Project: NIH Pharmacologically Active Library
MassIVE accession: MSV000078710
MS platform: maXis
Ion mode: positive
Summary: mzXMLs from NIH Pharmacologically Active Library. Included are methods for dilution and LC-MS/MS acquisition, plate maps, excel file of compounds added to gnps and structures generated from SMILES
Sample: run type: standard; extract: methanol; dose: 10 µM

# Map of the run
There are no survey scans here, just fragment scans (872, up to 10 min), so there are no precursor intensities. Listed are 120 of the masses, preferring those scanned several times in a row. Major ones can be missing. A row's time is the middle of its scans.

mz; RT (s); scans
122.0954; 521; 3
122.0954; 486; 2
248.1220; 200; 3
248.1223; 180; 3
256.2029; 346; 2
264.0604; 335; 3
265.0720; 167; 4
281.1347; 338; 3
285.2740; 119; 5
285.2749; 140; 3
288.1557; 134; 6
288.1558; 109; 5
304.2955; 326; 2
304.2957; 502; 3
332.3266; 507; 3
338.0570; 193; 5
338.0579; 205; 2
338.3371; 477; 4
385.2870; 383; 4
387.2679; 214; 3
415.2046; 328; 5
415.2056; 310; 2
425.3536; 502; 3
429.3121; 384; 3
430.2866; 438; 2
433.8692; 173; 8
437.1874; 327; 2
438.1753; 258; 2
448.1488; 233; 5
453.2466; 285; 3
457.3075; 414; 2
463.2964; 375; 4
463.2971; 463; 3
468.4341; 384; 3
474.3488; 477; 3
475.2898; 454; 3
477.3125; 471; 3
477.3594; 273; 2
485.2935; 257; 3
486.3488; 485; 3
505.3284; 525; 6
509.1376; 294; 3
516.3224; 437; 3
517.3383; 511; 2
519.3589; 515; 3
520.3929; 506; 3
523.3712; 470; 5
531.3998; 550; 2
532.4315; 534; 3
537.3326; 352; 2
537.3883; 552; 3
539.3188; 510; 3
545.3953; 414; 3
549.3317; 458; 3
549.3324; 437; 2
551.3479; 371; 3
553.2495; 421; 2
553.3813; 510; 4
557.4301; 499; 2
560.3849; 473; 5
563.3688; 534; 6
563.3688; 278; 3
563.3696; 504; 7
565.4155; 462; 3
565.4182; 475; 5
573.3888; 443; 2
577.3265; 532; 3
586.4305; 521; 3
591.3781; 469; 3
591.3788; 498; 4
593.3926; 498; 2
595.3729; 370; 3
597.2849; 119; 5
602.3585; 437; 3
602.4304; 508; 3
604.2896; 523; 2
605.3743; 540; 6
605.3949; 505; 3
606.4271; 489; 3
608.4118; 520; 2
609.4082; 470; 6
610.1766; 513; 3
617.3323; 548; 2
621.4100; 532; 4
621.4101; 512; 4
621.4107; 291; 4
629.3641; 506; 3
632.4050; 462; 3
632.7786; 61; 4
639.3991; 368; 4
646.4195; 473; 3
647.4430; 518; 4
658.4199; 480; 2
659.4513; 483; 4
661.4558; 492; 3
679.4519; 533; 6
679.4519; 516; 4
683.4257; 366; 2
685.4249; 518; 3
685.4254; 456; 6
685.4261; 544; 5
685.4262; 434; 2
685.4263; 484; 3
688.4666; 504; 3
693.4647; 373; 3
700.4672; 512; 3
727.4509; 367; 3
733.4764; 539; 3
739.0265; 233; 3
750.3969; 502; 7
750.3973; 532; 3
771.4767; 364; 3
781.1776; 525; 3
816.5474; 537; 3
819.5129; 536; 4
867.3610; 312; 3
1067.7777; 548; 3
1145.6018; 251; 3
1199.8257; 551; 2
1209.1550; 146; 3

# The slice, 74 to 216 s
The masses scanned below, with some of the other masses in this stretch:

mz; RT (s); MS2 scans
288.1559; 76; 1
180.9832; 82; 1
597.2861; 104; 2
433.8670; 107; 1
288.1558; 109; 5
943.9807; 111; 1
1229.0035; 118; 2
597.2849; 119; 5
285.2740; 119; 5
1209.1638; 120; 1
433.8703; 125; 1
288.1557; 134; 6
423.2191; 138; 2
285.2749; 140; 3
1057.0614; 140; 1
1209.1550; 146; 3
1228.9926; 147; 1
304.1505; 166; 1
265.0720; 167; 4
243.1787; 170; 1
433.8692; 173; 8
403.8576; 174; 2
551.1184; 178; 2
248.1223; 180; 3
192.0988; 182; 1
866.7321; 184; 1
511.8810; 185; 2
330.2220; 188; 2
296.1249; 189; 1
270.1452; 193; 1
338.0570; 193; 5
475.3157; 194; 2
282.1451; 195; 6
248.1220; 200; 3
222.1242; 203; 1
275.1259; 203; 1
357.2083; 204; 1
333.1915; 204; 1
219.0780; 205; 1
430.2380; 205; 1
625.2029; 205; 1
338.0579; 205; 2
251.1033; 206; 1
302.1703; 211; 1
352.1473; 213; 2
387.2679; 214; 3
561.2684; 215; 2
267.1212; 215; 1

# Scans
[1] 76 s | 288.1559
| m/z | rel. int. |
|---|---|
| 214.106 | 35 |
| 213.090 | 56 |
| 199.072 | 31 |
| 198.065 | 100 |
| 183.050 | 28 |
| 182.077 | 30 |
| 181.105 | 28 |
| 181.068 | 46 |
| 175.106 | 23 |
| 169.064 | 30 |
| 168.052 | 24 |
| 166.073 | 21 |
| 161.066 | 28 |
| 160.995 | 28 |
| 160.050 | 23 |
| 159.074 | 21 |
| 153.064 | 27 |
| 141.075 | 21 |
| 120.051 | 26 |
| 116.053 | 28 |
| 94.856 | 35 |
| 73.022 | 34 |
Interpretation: [M+H]+ of C17H21NO3; best candidate, uncertain: galanthamine, COc1ccc2c3c1OC1CC(O)C=CC31CCN(C)C2. Some main peaks are unassigned, so the spectrum may be mixed.

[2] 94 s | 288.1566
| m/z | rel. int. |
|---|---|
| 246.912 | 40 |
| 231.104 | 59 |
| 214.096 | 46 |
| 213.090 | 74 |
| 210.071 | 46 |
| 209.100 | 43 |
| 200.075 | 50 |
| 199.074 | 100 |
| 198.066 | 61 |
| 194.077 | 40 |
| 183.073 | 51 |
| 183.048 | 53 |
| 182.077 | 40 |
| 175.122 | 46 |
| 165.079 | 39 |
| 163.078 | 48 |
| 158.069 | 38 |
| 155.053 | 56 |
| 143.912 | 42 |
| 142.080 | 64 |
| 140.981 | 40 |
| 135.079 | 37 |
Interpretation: Ion formula probably C17H22NO3+. Some main peaks are unassigned, so the spectrum may be mixed.

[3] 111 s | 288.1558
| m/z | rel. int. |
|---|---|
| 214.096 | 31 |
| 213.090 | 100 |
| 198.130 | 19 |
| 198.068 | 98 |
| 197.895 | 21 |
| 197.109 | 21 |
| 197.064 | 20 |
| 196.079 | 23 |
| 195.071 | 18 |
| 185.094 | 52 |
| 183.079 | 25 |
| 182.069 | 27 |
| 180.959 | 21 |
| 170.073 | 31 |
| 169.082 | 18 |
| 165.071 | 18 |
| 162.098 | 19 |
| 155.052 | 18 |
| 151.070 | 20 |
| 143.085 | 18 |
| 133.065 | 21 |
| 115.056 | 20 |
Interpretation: Ion formula probably C17H22NO3+. Some main peaks are unassigned, so the spectrum may be mixed.

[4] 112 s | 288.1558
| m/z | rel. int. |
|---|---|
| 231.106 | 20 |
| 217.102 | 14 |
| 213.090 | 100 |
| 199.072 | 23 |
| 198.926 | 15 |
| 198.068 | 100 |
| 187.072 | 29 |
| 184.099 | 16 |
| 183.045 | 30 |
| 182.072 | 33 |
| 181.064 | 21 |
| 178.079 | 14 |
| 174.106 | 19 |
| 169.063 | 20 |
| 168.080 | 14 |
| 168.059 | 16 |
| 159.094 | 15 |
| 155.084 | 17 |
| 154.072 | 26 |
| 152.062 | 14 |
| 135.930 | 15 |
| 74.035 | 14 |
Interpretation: [M+H]+ of C17H21NO3; best candidate, uncertain: galanthamine, COc1ccc2c3c1OC1CC(O)C=CC31CCN(C)C2. Confidence 0.57.
Peak formulas, by exact mass:
- 217.102 = C17H13+
- 213.090 = C14H13O2+ loss of C3H9NO
- 169.063 = C12H9O+
- 168.080 = C12H10N+
- 155.084 = C12H11+
Candidates for C17H21NO3 [M+H]+, with the chance of each:
- galanthamine, COc1ccc2c3c1OC1CC(O)C=CC31CCN(C)C2, p=57%
- none of these, p=43%

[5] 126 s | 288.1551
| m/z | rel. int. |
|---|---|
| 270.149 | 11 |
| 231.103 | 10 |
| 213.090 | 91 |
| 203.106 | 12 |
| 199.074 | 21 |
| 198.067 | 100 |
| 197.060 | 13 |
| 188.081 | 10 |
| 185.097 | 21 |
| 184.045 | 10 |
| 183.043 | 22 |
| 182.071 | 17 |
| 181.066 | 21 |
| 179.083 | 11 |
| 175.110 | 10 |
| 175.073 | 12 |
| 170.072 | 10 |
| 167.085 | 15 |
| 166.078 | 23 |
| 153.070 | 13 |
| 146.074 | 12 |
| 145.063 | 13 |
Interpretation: Reads as calcium adduct ion (CaC11H29O4Na+). Confidence 0.64.

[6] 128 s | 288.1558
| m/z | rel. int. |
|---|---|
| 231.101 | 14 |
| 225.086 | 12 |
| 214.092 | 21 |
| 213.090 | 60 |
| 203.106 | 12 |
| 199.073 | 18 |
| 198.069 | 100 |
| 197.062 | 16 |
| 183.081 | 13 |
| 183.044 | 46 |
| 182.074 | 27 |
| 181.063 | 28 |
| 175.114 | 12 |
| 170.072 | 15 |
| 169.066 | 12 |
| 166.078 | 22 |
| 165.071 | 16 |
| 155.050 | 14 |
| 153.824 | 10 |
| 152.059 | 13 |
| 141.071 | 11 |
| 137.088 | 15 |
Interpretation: Reads as calcium adduct ion (CaC11H29O4Na+). Confidence 0.64.

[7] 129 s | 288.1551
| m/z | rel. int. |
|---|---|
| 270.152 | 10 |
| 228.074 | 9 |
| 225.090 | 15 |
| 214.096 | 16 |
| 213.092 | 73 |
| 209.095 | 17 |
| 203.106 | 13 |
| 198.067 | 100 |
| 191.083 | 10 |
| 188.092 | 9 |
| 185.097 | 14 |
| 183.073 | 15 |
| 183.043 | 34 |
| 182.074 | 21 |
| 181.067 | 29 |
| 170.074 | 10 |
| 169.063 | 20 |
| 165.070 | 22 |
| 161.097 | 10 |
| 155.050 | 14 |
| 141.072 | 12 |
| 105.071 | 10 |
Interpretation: Reads as calcium adduct ion (CaC11H29O4Na+). Confidence 0.64.

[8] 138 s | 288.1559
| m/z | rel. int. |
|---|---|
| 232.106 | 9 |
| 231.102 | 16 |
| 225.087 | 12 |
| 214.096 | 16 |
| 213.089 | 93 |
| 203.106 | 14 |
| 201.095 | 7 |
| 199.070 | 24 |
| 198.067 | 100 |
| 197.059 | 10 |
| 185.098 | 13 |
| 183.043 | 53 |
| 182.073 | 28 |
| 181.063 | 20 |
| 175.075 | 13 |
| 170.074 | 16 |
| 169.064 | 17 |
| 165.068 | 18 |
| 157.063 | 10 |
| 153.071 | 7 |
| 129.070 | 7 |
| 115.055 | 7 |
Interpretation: Reads as calcium adduct ion (CaC11H29O4Na+). Confidence 0.64.

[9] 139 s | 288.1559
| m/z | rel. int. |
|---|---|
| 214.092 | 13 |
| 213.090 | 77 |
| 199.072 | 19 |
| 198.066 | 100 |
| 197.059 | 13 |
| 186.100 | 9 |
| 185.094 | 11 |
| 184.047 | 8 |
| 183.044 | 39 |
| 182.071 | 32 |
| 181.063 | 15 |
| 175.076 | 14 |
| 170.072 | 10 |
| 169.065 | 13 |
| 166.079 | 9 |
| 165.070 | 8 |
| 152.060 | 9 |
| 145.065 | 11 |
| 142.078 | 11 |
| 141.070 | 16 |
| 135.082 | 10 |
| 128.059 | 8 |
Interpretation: Reads as calcium adduct ion (CaC11H29O4Na+). Confidence 0.64.

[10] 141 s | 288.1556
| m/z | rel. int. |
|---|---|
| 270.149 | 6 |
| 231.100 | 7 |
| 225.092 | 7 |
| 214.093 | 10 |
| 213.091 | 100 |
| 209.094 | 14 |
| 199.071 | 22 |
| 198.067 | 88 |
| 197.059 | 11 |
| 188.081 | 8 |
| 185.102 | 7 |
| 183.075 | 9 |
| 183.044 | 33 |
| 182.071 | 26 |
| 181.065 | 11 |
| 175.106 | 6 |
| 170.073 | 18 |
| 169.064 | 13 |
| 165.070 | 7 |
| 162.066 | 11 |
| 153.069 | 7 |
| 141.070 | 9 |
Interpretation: Reads as calcium adduct ion (CaC11H29O4Na+). Confidence 0.64.

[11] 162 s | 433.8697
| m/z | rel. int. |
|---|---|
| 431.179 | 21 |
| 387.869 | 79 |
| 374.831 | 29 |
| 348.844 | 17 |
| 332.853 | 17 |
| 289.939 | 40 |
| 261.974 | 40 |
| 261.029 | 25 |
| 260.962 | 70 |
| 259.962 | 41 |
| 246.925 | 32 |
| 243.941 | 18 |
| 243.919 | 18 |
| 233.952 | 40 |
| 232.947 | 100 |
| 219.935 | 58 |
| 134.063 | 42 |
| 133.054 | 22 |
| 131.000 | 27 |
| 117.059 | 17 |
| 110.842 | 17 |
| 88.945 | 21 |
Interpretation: Likely inorganic or metal-containing ion. A better scan would help confirm this. Confidence 0.77.

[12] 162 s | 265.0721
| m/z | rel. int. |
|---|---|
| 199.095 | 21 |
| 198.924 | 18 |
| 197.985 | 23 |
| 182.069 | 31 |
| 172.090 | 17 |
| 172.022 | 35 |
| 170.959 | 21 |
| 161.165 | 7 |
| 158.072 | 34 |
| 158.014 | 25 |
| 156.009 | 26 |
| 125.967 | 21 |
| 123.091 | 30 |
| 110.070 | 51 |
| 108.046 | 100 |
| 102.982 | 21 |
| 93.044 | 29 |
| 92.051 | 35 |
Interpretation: sulfamerazine, Cc1ccnc(NS(=O)(=O)c2ccc(N)cc2)n1 or a close isomer (C11H12N4O2S, [M+H]+). Confidence 0.93.
Peak formulas, by exact mass:
- 199.095 = C11H11N4+ loss of H2O2S
- 182.069 = C11H8N3+
- 172.022 = C10H6NS+ loss of CH7N3O2
- 158.072 = C9H8N3+
- 123.091 = C7H11N2+
- 110.070 = C5H8N3+
- 93.044 = C5H5N2+
Candidates for C11H12N4O2S [M+H]+, with the chance of each:
- sulfamerazine, Cc1ccnc(NS(=O)(=O)c2ccc(N)cc2)n1, p=43%
- Sulfaperin, Cc1cnc(NS(=O)(=O)c2ccc(N)cc2)nc1, p=21%
- none of these, p=36%

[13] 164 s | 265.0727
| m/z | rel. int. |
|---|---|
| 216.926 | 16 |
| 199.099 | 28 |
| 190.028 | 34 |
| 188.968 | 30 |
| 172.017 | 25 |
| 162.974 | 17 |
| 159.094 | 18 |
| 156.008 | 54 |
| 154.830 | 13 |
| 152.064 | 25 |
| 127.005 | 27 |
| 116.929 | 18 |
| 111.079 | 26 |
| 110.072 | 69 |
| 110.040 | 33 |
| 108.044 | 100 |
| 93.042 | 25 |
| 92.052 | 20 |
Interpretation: sulfamerazine, Cc1ccnc(NS(=O)(=O)c2ccc(N)cc2)n1 or a close isomer (C11H12N4O2S, [M+H]+). Confidence 1.00. Class: Benzene and substituted derivatives.
Peak formulas, by exact mass:
- 199.099 = C11H11N4+ loss of H2O2S
- 172.017 = C5H6N3O2S+ loss of C6H7N
- 111.079 = C7H11O+
- 108.044 = C6H6NO+
Candidates for C11H12N4O2S [M+H]+, with the chance of each:
- sulfamerazine, Cc1ccnc(NS(=O)(=O)c2ccc(N)cc2)n1, p=43%
- Sulfaperin, Cc1cnc(NS(=O)(=O)c2ccc(N)cc2)nc1, p=20%
- none of these, p=37%

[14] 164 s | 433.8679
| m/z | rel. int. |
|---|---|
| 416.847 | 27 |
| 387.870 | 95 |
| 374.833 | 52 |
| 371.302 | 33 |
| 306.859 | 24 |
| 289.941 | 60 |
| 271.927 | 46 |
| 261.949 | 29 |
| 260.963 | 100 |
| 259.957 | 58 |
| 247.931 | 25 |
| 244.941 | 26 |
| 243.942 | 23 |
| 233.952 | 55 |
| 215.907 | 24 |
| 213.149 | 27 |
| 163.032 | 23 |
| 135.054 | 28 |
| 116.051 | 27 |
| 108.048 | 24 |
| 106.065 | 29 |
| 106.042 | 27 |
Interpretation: Likely inorganic or metal-containing ion. A better scan would help confirm this. Confidence 0.77.

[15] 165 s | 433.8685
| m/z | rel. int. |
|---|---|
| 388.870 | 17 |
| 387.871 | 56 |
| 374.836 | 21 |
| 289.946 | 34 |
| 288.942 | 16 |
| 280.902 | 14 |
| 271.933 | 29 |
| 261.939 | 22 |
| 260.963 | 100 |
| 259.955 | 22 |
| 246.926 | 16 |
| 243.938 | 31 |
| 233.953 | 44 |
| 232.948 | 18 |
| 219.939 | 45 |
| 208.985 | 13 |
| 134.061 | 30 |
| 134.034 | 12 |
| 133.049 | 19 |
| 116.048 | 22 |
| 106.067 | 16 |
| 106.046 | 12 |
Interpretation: Likely inorganic or metal-containing ion. A better scan would help confirm this. Confidence 0.76.

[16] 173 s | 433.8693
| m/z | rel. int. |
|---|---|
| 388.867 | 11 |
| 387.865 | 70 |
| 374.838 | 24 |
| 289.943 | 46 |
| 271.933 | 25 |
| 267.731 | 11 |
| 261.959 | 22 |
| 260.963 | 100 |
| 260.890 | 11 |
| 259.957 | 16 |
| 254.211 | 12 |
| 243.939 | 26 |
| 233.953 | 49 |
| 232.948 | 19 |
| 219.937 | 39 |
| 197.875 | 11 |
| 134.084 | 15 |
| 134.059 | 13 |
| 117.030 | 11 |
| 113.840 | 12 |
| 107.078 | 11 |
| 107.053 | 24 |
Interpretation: Likely inorganic or metal-containing ion. A better scan would help confirm this. Confidence 0.76.

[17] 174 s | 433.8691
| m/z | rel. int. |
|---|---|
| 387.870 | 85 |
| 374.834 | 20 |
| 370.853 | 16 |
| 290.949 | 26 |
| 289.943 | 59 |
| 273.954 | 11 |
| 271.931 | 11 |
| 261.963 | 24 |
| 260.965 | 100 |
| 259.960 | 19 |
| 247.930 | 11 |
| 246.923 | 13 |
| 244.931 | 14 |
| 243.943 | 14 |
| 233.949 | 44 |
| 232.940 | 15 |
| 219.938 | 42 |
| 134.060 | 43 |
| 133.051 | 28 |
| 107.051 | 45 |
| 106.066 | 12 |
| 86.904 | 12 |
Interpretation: Likely inorganic or metal-containing ion. Confidence 0.80.

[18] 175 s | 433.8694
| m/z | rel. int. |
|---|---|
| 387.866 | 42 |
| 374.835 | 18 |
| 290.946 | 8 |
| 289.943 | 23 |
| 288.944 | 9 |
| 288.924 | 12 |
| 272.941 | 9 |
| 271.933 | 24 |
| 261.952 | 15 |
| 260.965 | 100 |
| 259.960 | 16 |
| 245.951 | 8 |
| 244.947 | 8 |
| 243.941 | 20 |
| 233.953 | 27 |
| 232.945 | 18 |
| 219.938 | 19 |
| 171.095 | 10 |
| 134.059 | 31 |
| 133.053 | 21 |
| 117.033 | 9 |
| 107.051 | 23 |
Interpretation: Likely inorganic or metal-containing ion. Confidence 0.80.

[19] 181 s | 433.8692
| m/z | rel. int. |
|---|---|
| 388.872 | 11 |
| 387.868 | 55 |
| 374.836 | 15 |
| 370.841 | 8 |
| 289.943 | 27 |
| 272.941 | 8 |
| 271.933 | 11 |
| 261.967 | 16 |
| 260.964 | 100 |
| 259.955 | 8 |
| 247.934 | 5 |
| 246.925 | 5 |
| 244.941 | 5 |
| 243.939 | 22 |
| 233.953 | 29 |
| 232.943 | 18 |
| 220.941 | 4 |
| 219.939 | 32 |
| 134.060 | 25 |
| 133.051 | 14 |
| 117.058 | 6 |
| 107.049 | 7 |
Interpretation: Likely inorganic or metal-containing ion. Confidence 0.80.

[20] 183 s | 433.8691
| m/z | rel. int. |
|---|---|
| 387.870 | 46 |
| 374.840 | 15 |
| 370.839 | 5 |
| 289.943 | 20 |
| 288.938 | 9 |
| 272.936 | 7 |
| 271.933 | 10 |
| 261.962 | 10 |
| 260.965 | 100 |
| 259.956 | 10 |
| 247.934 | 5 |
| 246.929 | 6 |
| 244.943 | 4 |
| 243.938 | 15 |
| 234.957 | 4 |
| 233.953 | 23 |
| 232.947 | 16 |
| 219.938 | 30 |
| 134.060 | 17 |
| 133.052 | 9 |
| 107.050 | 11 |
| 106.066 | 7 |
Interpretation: Likely inorganic or metal-containing ion. Confidence 0.80.

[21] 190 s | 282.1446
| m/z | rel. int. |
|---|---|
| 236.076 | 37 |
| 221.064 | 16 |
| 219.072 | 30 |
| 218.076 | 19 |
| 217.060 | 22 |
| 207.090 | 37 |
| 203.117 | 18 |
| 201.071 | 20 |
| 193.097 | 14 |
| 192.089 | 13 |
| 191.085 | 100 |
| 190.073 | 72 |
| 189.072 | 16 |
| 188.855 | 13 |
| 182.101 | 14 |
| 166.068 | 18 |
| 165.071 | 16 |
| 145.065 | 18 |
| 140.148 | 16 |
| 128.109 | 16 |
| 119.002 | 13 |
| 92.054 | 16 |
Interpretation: Ion formula probably C16H21NNaO2+. This ion alone may not settle the call. Some main peaks are unassigned, so the spectrum may be mixed.

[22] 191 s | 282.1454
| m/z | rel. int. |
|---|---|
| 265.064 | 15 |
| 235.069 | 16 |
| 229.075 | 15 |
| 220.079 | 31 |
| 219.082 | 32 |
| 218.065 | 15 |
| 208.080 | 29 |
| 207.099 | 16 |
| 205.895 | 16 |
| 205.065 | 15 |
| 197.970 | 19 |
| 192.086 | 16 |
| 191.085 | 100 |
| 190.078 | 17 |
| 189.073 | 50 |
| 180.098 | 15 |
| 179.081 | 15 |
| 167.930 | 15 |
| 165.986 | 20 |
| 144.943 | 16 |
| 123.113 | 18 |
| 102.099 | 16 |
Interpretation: Ion formula probably C16H21NNaO2+. This ion alone may not settle the call. Some main peaks are unassigned, so the spectrum may be mixed.

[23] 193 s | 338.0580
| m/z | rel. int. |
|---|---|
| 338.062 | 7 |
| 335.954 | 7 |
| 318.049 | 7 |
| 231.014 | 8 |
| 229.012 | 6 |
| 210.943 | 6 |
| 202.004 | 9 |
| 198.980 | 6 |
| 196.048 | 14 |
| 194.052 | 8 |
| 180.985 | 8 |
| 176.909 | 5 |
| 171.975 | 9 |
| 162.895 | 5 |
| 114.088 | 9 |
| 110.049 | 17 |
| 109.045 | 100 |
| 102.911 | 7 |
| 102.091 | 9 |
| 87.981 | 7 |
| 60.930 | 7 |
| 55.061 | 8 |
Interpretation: Ion formula probably C16H15Cl2FN3+. Confidence 0.58.
Peak formulas, by exact mass:
- 338.062 = C16H15Cl2FN3+ precursor
- 198.980 = C8H5Cl2N2+
- 109.045 = C7H6F+
Candidates for C16H14Cl2FN3 [M+H]+, with the chance of each:
- Fc1ccc(CN(C2=NCCN2)c2c(Cl)cccc2Cl)cc1, p=8%
- Fc1cccc(CN(C2=NCCN2)c2c(Cl)cccc2Cl)c1, p=6%
- none of these, p=86%

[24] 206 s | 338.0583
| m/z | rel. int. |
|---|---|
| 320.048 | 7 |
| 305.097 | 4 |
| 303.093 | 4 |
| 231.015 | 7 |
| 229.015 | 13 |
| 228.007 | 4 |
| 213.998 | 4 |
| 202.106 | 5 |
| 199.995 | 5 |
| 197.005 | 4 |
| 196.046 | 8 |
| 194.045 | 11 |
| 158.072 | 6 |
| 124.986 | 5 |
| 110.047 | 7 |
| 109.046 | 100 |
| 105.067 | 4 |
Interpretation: Ion formula probably C16H15Cl2FN3+. Confidence 0.58.
Peak formulas, by exact mass:
- 231.015 = C11H10Cl2F+
- 228.007 = C9H8Cl2N3+
- 197.005 = C6H8Cl2FN2+
- 194.045 = C9H9ClN3+
- 109.046 = C7H6F+
Candidates for C16H14Cl2FN3 [M+H]+, with the chance of each:
- Fc1ccc(CN(C2=NCCN2)c2c(Cl)cccc2Cl)cc1, p=14%
- none of these, p=86%

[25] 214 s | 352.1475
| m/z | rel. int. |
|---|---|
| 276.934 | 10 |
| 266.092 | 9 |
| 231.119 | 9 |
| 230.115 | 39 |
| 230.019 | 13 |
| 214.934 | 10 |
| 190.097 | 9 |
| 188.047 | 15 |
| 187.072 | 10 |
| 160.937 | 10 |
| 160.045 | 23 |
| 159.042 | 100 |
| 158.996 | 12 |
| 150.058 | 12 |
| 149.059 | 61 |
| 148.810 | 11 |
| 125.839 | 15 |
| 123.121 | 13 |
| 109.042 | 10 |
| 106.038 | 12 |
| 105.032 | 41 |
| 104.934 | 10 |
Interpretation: [M+Na]+ of C20H24ClNO; a weak lead is cloperastine, Clc1ccc(C(OCCN2CCCCC2)c2ccccc2)cc1 or something close to it. This ion alone may not settle the call. Confidence 0.58.
Peak formulas, by exact mass:
- 190.097 = C9H17ClNO+
- 109.042 = C4H10ClO+

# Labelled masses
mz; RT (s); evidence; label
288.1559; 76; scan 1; tentatively galanthamine, C17H21NO3 [M+H]+ (the spectrum may be mixed)
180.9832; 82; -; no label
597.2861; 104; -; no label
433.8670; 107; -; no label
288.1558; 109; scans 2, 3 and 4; tentatively galanthamine, C17H21NO3 [M+H]+
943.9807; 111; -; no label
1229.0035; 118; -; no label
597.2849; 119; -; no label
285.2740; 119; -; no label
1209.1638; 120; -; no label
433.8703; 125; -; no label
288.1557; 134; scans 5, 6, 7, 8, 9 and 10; probably a calcium adduct ion
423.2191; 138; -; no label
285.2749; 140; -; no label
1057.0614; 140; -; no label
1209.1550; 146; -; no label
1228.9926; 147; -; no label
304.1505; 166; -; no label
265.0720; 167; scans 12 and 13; sulfamerazine or an isomer, C11H12N4O2S [M+H]+
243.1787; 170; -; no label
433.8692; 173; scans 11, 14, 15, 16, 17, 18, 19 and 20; probably an inorganic or metal-containing ion
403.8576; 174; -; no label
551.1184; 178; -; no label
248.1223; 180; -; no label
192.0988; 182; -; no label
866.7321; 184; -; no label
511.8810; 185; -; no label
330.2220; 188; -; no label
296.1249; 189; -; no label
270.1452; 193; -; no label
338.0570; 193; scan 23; tentatively C16H15Cl2FN3+
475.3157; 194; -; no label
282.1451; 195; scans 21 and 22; tentatively C16H21NNaO2+ (the spectrum may be mixed)
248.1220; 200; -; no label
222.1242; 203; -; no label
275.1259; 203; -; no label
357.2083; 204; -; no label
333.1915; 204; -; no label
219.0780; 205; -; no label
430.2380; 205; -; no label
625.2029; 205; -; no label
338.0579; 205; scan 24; tentatively C16H15Cl2FN3+
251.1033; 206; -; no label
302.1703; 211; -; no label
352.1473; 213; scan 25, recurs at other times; tentatively cloperastine or an isomer, C20H24ClNO [M+Na]+ (perhaps background, or a peak's tail)
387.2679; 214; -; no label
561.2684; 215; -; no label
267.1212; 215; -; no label